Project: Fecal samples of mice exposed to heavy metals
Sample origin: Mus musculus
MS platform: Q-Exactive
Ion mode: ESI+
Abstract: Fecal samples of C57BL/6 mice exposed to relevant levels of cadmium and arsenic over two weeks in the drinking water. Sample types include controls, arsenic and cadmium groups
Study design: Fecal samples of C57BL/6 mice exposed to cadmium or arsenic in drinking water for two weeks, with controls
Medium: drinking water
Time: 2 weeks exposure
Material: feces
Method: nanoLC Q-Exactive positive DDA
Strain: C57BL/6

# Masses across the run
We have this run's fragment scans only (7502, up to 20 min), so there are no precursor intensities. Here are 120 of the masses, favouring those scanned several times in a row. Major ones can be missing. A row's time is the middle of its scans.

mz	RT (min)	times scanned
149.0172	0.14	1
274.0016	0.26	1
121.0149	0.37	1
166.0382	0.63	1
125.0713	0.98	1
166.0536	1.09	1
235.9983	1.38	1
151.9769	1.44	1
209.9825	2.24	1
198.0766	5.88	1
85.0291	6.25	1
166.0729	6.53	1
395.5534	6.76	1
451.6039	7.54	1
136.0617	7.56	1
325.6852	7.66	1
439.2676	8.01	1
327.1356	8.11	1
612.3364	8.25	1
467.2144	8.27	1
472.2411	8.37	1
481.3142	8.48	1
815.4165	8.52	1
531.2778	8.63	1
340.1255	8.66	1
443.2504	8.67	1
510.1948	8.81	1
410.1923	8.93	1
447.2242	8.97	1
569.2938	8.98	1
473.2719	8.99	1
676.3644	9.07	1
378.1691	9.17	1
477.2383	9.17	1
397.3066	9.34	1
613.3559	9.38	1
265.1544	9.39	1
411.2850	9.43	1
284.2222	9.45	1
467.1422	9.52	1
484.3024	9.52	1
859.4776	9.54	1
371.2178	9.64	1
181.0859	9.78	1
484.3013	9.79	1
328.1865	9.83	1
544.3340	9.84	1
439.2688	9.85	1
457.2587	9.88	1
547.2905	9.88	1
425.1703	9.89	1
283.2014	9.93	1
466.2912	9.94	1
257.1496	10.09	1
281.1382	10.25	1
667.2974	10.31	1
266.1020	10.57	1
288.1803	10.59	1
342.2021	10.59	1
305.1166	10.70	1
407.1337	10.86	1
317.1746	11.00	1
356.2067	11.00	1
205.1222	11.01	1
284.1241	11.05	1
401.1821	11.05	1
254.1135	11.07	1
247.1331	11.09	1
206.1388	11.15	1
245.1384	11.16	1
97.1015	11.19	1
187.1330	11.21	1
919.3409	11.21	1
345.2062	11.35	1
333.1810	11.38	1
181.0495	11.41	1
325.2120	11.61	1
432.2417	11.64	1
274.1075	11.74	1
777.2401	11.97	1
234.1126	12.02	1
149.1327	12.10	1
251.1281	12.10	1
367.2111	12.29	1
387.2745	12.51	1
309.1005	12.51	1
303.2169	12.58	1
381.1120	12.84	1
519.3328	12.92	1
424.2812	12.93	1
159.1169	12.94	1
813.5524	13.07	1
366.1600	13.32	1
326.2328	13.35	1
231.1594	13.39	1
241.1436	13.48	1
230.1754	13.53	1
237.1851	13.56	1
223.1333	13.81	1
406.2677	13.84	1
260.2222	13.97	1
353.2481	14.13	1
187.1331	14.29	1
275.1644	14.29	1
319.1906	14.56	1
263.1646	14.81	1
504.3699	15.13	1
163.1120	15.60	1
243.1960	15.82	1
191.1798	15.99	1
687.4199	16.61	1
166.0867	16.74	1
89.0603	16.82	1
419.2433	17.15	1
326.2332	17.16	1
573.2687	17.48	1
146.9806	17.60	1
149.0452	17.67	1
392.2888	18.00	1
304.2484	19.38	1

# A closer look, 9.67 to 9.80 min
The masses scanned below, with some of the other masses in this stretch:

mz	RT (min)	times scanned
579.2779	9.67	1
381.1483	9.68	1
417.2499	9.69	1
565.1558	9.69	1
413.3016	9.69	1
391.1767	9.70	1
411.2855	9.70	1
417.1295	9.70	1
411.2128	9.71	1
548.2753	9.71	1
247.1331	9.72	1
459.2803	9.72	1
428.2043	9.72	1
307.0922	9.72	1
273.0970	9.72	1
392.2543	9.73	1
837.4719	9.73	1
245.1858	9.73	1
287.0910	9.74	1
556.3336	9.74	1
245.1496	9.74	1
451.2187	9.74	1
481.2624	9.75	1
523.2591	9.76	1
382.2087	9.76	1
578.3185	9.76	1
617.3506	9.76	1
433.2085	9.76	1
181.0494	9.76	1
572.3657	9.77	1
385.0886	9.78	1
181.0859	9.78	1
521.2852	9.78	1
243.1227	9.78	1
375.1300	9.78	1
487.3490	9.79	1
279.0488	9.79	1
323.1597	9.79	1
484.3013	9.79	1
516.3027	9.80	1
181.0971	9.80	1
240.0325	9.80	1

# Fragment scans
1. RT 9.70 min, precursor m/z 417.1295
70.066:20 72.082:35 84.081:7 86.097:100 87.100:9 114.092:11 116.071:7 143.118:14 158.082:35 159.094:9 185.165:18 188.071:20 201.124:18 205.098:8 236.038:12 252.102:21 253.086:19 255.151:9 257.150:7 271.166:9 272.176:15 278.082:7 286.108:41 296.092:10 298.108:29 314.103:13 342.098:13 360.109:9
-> Neutral losses: C2H5NO2 to 342.098. Formula candidates: C20H21N2O8+ 0.78. Top candidate: [M+H]+ of C20H20N2O8. Under C20H21N2O8+: assigned product ions: 360.109 C18H18NO7+, 342.098 C18H16NO6+, 314.103 C17H16NO5+, 298.108 C17H16NO4+, 296.092 C17H14NO4+, 286.108 C16H16NO4+, 278.082 C17H12NO3+, 255.151 C16H19N2O+, 253.086 C16H13O3+, 252.102 C16H14NO2+, 205.098 C11H13N2O2+, 188.071 C11H10NO2+, 158.082 C7H12NO3+, 116.071 C5H10NO2+, 114.092 C6H12NO+, 86.097 C5H12N+, 84.081 C5H10N+, 72.082 C4H10N+, 70.066 C4H8N+. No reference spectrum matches.

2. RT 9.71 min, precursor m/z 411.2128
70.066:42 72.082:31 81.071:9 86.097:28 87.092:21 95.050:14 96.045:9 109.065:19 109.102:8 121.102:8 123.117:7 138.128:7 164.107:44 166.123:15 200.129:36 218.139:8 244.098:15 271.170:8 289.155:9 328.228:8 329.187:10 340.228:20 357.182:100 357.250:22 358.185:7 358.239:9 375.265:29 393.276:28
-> Likely formula C20H30N2O7 ([M+H]+, ion C20H31N2O7+). A better scan would help confirm this.
Fragment ions: m/z 357.182 C20H25N2O4+ (3 H2O lost) | m/z 329.187 C19H25N2O3+ | m/z 289.155 C16H21N2O3+ | m/z 271.170 C18H23O2+ | m/z 218.139 C10H20NO4+ | m/z 200.129 C10H18NO3+ | m/z 166.123 C10H16NO+ | m/z 164.107 C10H14NO+ | m/z 138.128 C9H16N+ | m/z 123.117 C9H15+ | m/z 121.102 C9H13+ | m/z 109.102 C8H13+ | m/z 109.065 C7H9O+ | m/z 96.045 C5H6NO+ | m/z 95.050 C6H7O+ | m/z 87.092 C4H11N2+ | m/z 86.097 C5H12N+ | m/z 81.071 C6H9+ | m/z 72.082 C4H10N+ | m/z 70.066 C4H8N+

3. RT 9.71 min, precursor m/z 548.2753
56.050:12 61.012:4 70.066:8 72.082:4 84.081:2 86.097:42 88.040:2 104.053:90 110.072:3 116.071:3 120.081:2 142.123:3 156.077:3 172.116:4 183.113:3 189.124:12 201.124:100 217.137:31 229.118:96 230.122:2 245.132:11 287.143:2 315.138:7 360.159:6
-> Likely formula C23H41N5O8S ([M+H]+, ion C23H42N5O8S+).
Fragment ions: m/z 360.159 C15H26N3O5S+ | m/z 315.138 C14H23N2O4S+ | m/z 245.132 C11H21N2O2S+ | m/z 229.118 C10H17N2O4+ | m/z 217.137 C10H21N2OS+ | m/z 201.124 C9H17N2O3+ | m/z 189.124 C8H17N2O3+ | m/z 172.116 C9H18NS+ | m/z 104.053 C4H10NS+ | m/z 86.097 C5H12N+ | m/z 72.082 C4H10N+ | m/z 70.066 C4H8N+ | m/z 61.012 C2H5S+ | m/z 56.050 C3H6N+

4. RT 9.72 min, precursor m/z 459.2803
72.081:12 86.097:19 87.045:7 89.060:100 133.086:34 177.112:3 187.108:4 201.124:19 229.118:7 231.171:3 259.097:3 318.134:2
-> By mass alone: 89.060 C4H9O2+, 87.045 C4H7O2+, 86.097 C5H12N+, 72.081 C4H10N+. Formula: undetermined. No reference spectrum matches.

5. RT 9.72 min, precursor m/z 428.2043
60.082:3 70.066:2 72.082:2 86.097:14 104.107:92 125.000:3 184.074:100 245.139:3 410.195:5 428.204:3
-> A weak lead: LPC 9:1;O2, C17H34NO9P, [M+H]+.
Fragment ions: m/z 428.204 C17H35NO9P+ precursor | m/z 410.195 C17H33NO8P+ (H2O lost) | m/z 184.074 C5H15NO4P+ | m/z 104.107 C5H14NO+ | m/z 86.097 C5H12N+

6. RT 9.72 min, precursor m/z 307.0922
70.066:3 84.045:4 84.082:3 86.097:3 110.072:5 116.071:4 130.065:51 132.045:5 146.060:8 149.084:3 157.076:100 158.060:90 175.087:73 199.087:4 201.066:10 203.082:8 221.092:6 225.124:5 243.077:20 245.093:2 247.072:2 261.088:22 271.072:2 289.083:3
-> Likely formula C14H14N2O6 ([M+H]+, ion C14H15N2O6+).
Fragment ions: m/z 261.088 C13H13N2O4+ (CH2O2 lost) | m/z 243.077 C13H11N2O3+ (CH2O2 + H2O lost) | m/z 203.082 C11H11N2O2+ | m/z 201.066 C11H9N2O2+ | m/z 175.087 C10H11N2O+ | m/z 158.060 C10H8NO+ | m/z 157.076 C10H9N2+ | m/z 146.060 C9H8NO+ | m/z 132.045 C8H6NO+ | m/z 130.065 C9H8N+ | m/z 84.045 C4H6NO+

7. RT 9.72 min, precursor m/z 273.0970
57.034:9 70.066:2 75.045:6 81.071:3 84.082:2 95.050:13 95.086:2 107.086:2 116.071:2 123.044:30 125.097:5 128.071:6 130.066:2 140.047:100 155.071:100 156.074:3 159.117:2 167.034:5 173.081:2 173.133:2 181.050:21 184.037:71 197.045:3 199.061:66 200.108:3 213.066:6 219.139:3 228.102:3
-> Likely formula C12H16O7 ([M+H]+, ion C12H17O7+). Likely class: Benzene and substituted derivatives.
Fragment ions: m/z 199.061 C9H11O5+ (C3H6O2 lost) | m/z 184.037 C8H8O5+• | m/z 181.050 C9H9O4+ (C3H8O3 lost) | m/z 167.034 C8H7O4+ | m/z 155.071 C8H11O3+ | m/z 140.047 C7H8O3+• | m/z 125.097 C8H13O+ | m/z 123.044 C7H7O2+ | m/z 95.050 C6H7O+ | m/z 75.045 C3H7O2+ | m/z 57.034 C3H5O+
Candidates for C12H16O7 [M+H]+, with the chance of each: COc1cc(C(=O)O)cc(OC)c1OCC(O)CO (in silico): 0.13 | 2,3-dihydroxypropyl 4-hydroxy-3,5-dimethoxybenzoate, COc1cc(C(=O)OCC(O)CO)cc(OC)c1O: 0.10 | COc1cc(C(=O)OC(CO)CO)cc(OC)c1O: 0.10 | COc1cc(C(=O)O)cc(OC)c1OC(CO)CO (in silico): 0.03 | other: 0.64

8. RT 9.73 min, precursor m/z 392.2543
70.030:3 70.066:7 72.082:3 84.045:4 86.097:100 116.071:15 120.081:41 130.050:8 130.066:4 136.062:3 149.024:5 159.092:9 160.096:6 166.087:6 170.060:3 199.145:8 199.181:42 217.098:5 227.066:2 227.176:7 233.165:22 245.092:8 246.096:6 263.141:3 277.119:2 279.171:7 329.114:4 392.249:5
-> Likely formula C21H33N3O4 ([M+H]+, ion C21H34N3O4+).
Fragment ions: m/z 279.171 C15H23N2O3+ | m/z 233.165 C14H21N2O+ | m/z 227.176 C12H23N2O2+ | m/z 217.098 C12H13N2O2+ | m/z 199.181 C11H23N2O+ | m/z 199.145 C10H19N2O2+ | m/z 166.087 C9H12NO2+ | m/z 159.092 C10H11N2+ | m/z 149.024 C8H5O3+ | m/z 130.066 C9H8N+ | m/z 130.050 C5H8NO3+ | m/z 120.081 C8H10N+ | m/z 116.071 C5H10NO2+ | m/z 86.097 C5H12N+ | m/z 70.066 C4H8N+
Candidates for C21H33N3O4 [M+H]+, with the chance of each: Ile-Phe-Ile, CCC(C)C(N)C(=O)NC(Cc1ccccc1)C(=O)NC(C(=O)O)C(C)CC: 0.09 | Leu-Phe-Ile, CCC(C)C(NC(=O)C(Cc1ccccc1)NC(=O)C(N)CC(C)C)C(=O)O: 0.07 | Leu-Phe-Leu, CC(C)CC(N)C(=O)NC(Cc1ccccc1)C(=O)NC(CC(C)C)C(=O)O: 0.05 | Ile-Phe-Leu, CCC(C)C(N)C(=O)NC(Cc1ccccc1)C(=O)NC(CC(C)C)C(=O)O: 0.03 | other: 0.76

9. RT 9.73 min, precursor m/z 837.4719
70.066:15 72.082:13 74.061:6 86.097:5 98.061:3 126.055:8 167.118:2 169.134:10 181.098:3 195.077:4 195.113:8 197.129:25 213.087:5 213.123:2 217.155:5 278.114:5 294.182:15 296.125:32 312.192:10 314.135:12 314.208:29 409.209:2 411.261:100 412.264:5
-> Tentative composition C39H65N8O12+.
Fragment ions: m/z 314.208 C15H28N3O4+ | m/z 314.135 C13H20N3O6+ | m/z 312.192 C15H26N3O4+ | m/z 296.125 C13H18N3O5+ | m/z 294.182 C15H24N3O3+ | m/z 278.114 C13H16N3O4+ | m/z 217.155 C10H21N2O3+ | m/z 213.087 C9H13N2O4+ | m/z 197.129 C10H17N2O2+ | m/z 195.113 C10H15N2O2+ | m/z 195.077 C9H11N2O3+ | m/z 169.134 C9H17N2O+ | m/z 126.055 C6H8NO2+ | m/z 86.097 C5H12N+ | m/z 74.061 C3H8NO+ | m/z 72.082 C4H10N+ | m/z 70.066 C4H8N+

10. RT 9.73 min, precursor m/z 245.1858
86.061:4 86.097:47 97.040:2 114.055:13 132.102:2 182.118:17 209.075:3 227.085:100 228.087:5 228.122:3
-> Tentative composition C12H25N2O3+. Much of the strong signal is not assigned to this ion.

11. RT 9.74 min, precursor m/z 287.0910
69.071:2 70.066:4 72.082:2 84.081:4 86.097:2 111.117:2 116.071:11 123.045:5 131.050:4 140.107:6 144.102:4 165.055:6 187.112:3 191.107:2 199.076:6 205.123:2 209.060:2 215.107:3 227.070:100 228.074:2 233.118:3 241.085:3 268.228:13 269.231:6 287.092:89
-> Tentative composition C16H15O5+. A better scan would help confirm this.
Fragment ions: m/z 287.092 C16H15O5+ precursor | m/z 227.070 C14H11O3+ (C2H4O2 lost) | m/z 199.076 C13H11O2+ (C3H4O3 lost) | m/z 165.055 C9H9O3+ | m/z 131.050 C9H7O+ | m/z 123.045 C7H7O2+

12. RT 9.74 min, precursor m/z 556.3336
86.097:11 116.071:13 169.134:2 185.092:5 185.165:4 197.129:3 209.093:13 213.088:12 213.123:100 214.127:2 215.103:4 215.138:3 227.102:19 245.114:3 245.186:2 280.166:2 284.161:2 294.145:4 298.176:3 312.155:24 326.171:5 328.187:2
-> Likely formula C26H45N5O8 ([M+H]+, ion C26H46N5O8+). A better scan would help confirm this.
Fragment ions: m/z 326.171 C15H24N3O5+ | m/z 312.155 C14H22N3O5+ | m/z 227.102 C8H13N5O3+• | m/z 215.103 C9H15N2O4+ | m/z 213.088 C9H13N2O4+ | m/z 209.093 C10H13N2O3+ | m/z 185.092 C8H13N2O3+ | m/z 116.071 C5H10NO2+ | m/z 86.097 C5H12N+

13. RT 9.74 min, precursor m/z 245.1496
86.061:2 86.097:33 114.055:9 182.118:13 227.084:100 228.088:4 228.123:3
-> Tentative composition C11H21N2O4+. A better scan would help confirm this. Much of the strong signal is not assigned to this ion.

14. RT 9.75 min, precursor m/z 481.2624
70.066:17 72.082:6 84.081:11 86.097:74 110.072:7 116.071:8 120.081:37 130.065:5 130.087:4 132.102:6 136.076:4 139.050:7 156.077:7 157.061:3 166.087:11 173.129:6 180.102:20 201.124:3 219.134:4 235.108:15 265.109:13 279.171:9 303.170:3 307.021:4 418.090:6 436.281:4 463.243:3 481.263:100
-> By mass alone: 156.077 C6H10N3O2+, 139.050 C6H7N2O2+, 130.065 C9H8N+, 120.081 C8H10N+, 116.071 C5H10NO2+, 86.097 C5H12N+, 84.081 C5H10N+, 72.082 C4H10N+, 70.066 C4H8N+. Formula: undetermined. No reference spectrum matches.

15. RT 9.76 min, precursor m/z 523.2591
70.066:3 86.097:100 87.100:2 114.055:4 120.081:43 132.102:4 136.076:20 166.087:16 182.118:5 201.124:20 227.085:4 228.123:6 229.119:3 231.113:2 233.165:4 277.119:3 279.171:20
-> By mass alone: 120.081 C8H10N+, 86.097 C5H12N+. Formula candidates: C33H35N2O4+ 0.16. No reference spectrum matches.

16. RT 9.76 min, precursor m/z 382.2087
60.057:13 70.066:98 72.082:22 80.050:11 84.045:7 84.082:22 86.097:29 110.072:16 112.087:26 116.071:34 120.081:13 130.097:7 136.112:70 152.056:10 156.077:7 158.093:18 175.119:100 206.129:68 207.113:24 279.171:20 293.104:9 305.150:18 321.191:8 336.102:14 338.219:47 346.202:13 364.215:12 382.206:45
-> Neutral losses: CO2 to 338.219. By mass alone: 158.093 C6H12N3O2+, 156.077 C6H10N3O2+, 136.112 C9H14N+, 130.097 C5H12N3O+, 120.081 C8H10N+, 116.071 C5H10NO2+, 112.087 C5H10N3+, 110.072 C5H8N3+, 86.097 C5H12N+, 84.082 C5H10N+, 84.045 C4H6NO+, 80.050 C5H6N+, 72.082 C4H10N+, 70.066 C4H8N+. Formula candidates: C17H28N5O5+ 0.17. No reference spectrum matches.

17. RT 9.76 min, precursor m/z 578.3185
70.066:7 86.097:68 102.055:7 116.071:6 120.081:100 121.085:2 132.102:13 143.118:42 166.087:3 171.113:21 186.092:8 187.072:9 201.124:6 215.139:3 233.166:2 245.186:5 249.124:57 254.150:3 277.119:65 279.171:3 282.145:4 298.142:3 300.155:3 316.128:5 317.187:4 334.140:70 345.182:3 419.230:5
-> Likely formula C28H43N5O8 ([M+H]+, ion C28H44N5O8+). Likely class: Polypeptides.
Fragment ions: m/z 419.230 C21H31N4O5+ | m/z 334.140 C16H20N3O5+ | m/z 277.119 C14H17N2O4+ | m/z 249.124 C13H17N2O3+ | m/z 245.186 C12H25N2O3+ | m/z 201.124 C9H17N2O3+ | m/z 187.072 C7H11N2O4+ | m/z 186.092 C12H12NO+ | m/z 171.113 C8H15N2O2+ | m/z 143.118 C7H15N2O+ | m/z 132.102 C6H14NO2+ | m/z 120.081 C8H10N+ | m/z 116.071 C5H10NO2+ | m/z 102.055 C4H8NO2+ | m/z 86.097 C5H12N+ | m/z 70.066 C4H8N+

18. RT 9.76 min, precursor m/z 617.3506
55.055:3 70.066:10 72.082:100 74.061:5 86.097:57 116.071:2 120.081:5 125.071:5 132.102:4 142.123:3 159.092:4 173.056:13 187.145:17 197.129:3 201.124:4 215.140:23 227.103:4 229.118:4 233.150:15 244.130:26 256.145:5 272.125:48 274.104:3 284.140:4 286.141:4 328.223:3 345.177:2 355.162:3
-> Composition C27H49N6O10+; not identified further.
Fragment ions: m/z 286.141 C12H20N3O5+ | m/z 284.140 C16H18N3O2+ | m/z 272.125 C11H18N3O5+ | m/z 256.145 C15H18N3O+ | m/z 244.130 C10H18N3O4+ | m/z 233.150 C10H21N2O4+ | m/z 229.118 C10H17N2O4+ | m/z 227.103 C10H15N2O4+ | m/z 215.140 C10H19N2O3+ | m/z 201.124 C9H17N2O3+ | m/z 187.145 C9H19N2O2+ | m/z 173.056 C6H9N2O4+ | m/z 132.102 C6H14NO2+ | m/z 125.071 C6H9N2O+ | m/z 120.081 C8H10N+ | m/z 86.097 C5H12N+ | m/z 74.061 C3H8NO+ | m/z 72.082 C4H10N+ | m/z 70.066 C4H8N+

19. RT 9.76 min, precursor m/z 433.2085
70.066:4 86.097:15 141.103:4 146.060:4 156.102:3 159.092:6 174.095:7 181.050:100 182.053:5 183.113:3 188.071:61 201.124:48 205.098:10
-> Likely formula C21H28N4O6 ([M+H]+, ion C21H29N4O6+).
Fragment ions: m/z 205.098 C11H13N2O2+ | m/z 201.124 C9H17N2O3+ | m/z 188.071 C11H10NO2+ | m/z 181.050 C9H9O4+ | m/z 159.092 C10H11N2+ | m/z 86.097 C5H12N+ | m/z 70.066 C4H8N+
Candidates for C21H28N4O6 [M+H]+, with the chance of each: CCC(C)C(NC(=O)C(N)CC(=O)O)C(=O)NC(Cc1c[nH]c2ccccc12)C(=O)O: 0.19 | CC(C)CC(NC(=O)C(N)CC(=O)O)C(=O)NC(Cc1c[nH]c2ccccc12)C(=O)O: 0.05 | other: 0.76

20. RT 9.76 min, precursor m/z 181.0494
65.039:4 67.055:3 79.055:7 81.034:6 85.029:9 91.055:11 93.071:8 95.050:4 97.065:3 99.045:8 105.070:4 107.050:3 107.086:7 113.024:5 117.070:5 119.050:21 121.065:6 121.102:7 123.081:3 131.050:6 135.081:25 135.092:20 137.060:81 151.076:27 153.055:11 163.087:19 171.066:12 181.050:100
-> [M+H-H2O]+ of C9H10O5; a weak lead is Syringic acid, COc1cc(C(=O)O)cc(OC)c1O or something close to it.
Fragment ions: m/z 181.050 C9H9O4+ precursor | m/z 153.055 C8H9O3+ (CO lost) | m/z 137.060 C8H9O2+ (CO2 lost) | m/z 119.050 C8H7O+ (CH2O3 lost) | m/z 113.024 C5H5O3+ (C4H4O lost) | m/z 107.050 C7H7O+ (C2H2O3 lost) | m/z 99.045 C5H7O2+ (C4H2O2 lost) | m/z 97.065 C6H9O+ (C3O3 lost) | m/z 95.050 C6H7O+ (C3H2O3 lost) | m/z 93.071 C7H9+ (C2O4 lost) | m/z 91.055 C7H7+ (C2H2O4 lost) | m/z 85.029 C4H5O2+ (C5H4O2 lost) | m/z 81.034 C5H5O+ | m/z 79.055 C6H7+ | m/z 67.055 C5H7+ | m/z 65.039 C5H5+
Candidates for C9H10O5 [M+H-H2O]+, with the chance of each: Syringic acid, COc1cc(C(=O)O)cc(OC)c1O: 0.23 | 3-Hydroxy-4,5-dimethoxybenzoic acid, COc1cc(C(=O)O)cc(O)c1OC: 0.04 | other: 0.73

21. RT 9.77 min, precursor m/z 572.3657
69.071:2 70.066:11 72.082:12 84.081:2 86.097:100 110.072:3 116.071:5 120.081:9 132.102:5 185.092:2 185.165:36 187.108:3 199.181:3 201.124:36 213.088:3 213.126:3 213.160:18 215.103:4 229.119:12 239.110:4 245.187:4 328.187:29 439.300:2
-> Likely formula C27H49N5O8 ([M+H]+, ion C27H50N5O8+).
Fragment ions: m/z 328.187 C15H26N3O5+ | m/z 229.119 C10H17N2O4+ | m/z 213.160 C11H21N2O2+ | m/z 201.124 C9H17N2O3+ | m/z 185.165 C10H21N2O+ | m/z 132.102 C6H14NO2+ | m/z 120.081 C8H10N+ | m/z 116.071 C5H10NO2+ | m/z 86.097 C5H12N+ | m/z 72.082 C4H10N+ | m/z 70.066 C4H8N+

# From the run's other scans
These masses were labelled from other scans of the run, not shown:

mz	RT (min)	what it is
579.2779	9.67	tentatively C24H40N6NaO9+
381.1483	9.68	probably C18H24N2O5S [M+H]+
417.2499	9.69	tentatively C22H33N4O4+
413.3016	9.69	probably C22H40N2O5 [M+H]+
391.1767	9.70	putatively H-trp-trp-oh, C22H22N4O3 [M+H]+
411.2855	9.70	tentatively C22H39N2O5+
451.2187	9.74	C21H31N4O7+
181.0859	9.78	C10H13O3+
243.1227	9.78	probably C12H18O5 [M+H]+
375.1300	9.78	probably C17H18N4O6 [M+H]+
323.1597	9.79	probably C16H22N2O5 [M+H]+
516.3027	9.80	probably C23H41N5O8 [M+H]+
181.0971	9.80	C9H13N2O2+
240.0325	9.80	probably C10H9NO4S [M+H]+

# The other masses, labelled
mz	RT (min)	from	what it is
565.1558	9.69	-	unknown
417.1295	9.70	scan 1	unknown
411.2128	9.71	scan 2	probably C20H30N2O7 [M+H]+
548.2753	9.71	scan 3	probably C23H41N5O8S [M+H]+
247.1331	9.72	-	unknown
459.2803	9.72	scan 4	unknown
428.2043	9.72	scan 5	tentatively LPC 9:1;O2, C17H34NO9P [M+H]+
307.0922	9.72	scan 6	probably C14H14N2O6 [M+H]+
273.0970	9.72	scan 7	probably C12H16O7 [M+H]+
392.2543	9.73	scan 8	probably C21H33N3O4 [M+H]+
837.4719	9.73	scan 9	tentatively C39H65N8O12+
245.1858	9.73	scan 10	tentatively C12H25N2O3+ (the spectrum may be mixed)
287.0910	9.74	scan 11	tentatively C16H15O5+
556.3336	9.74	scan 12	probably C26H45N5O8 [M+H]+
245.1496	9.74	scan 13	tentatively C11H21N2O4+ (the spectrum may be mixed)
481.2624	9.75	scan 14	unknown
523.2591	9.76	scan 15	unknown
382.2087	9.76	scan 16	unknown
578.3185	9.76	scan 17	probably C28H43N5O8 [M+H]+
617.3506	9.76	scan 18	C27H49N6O10+
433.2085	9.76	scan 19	probably C21H28N4O6 [M+H]+
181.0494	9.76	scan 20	tentatively Syringic acid or an isomer, C9H10O5 [M+H-H2O]+
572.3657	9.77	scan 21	probably C27H49N5O8 [M+H]+
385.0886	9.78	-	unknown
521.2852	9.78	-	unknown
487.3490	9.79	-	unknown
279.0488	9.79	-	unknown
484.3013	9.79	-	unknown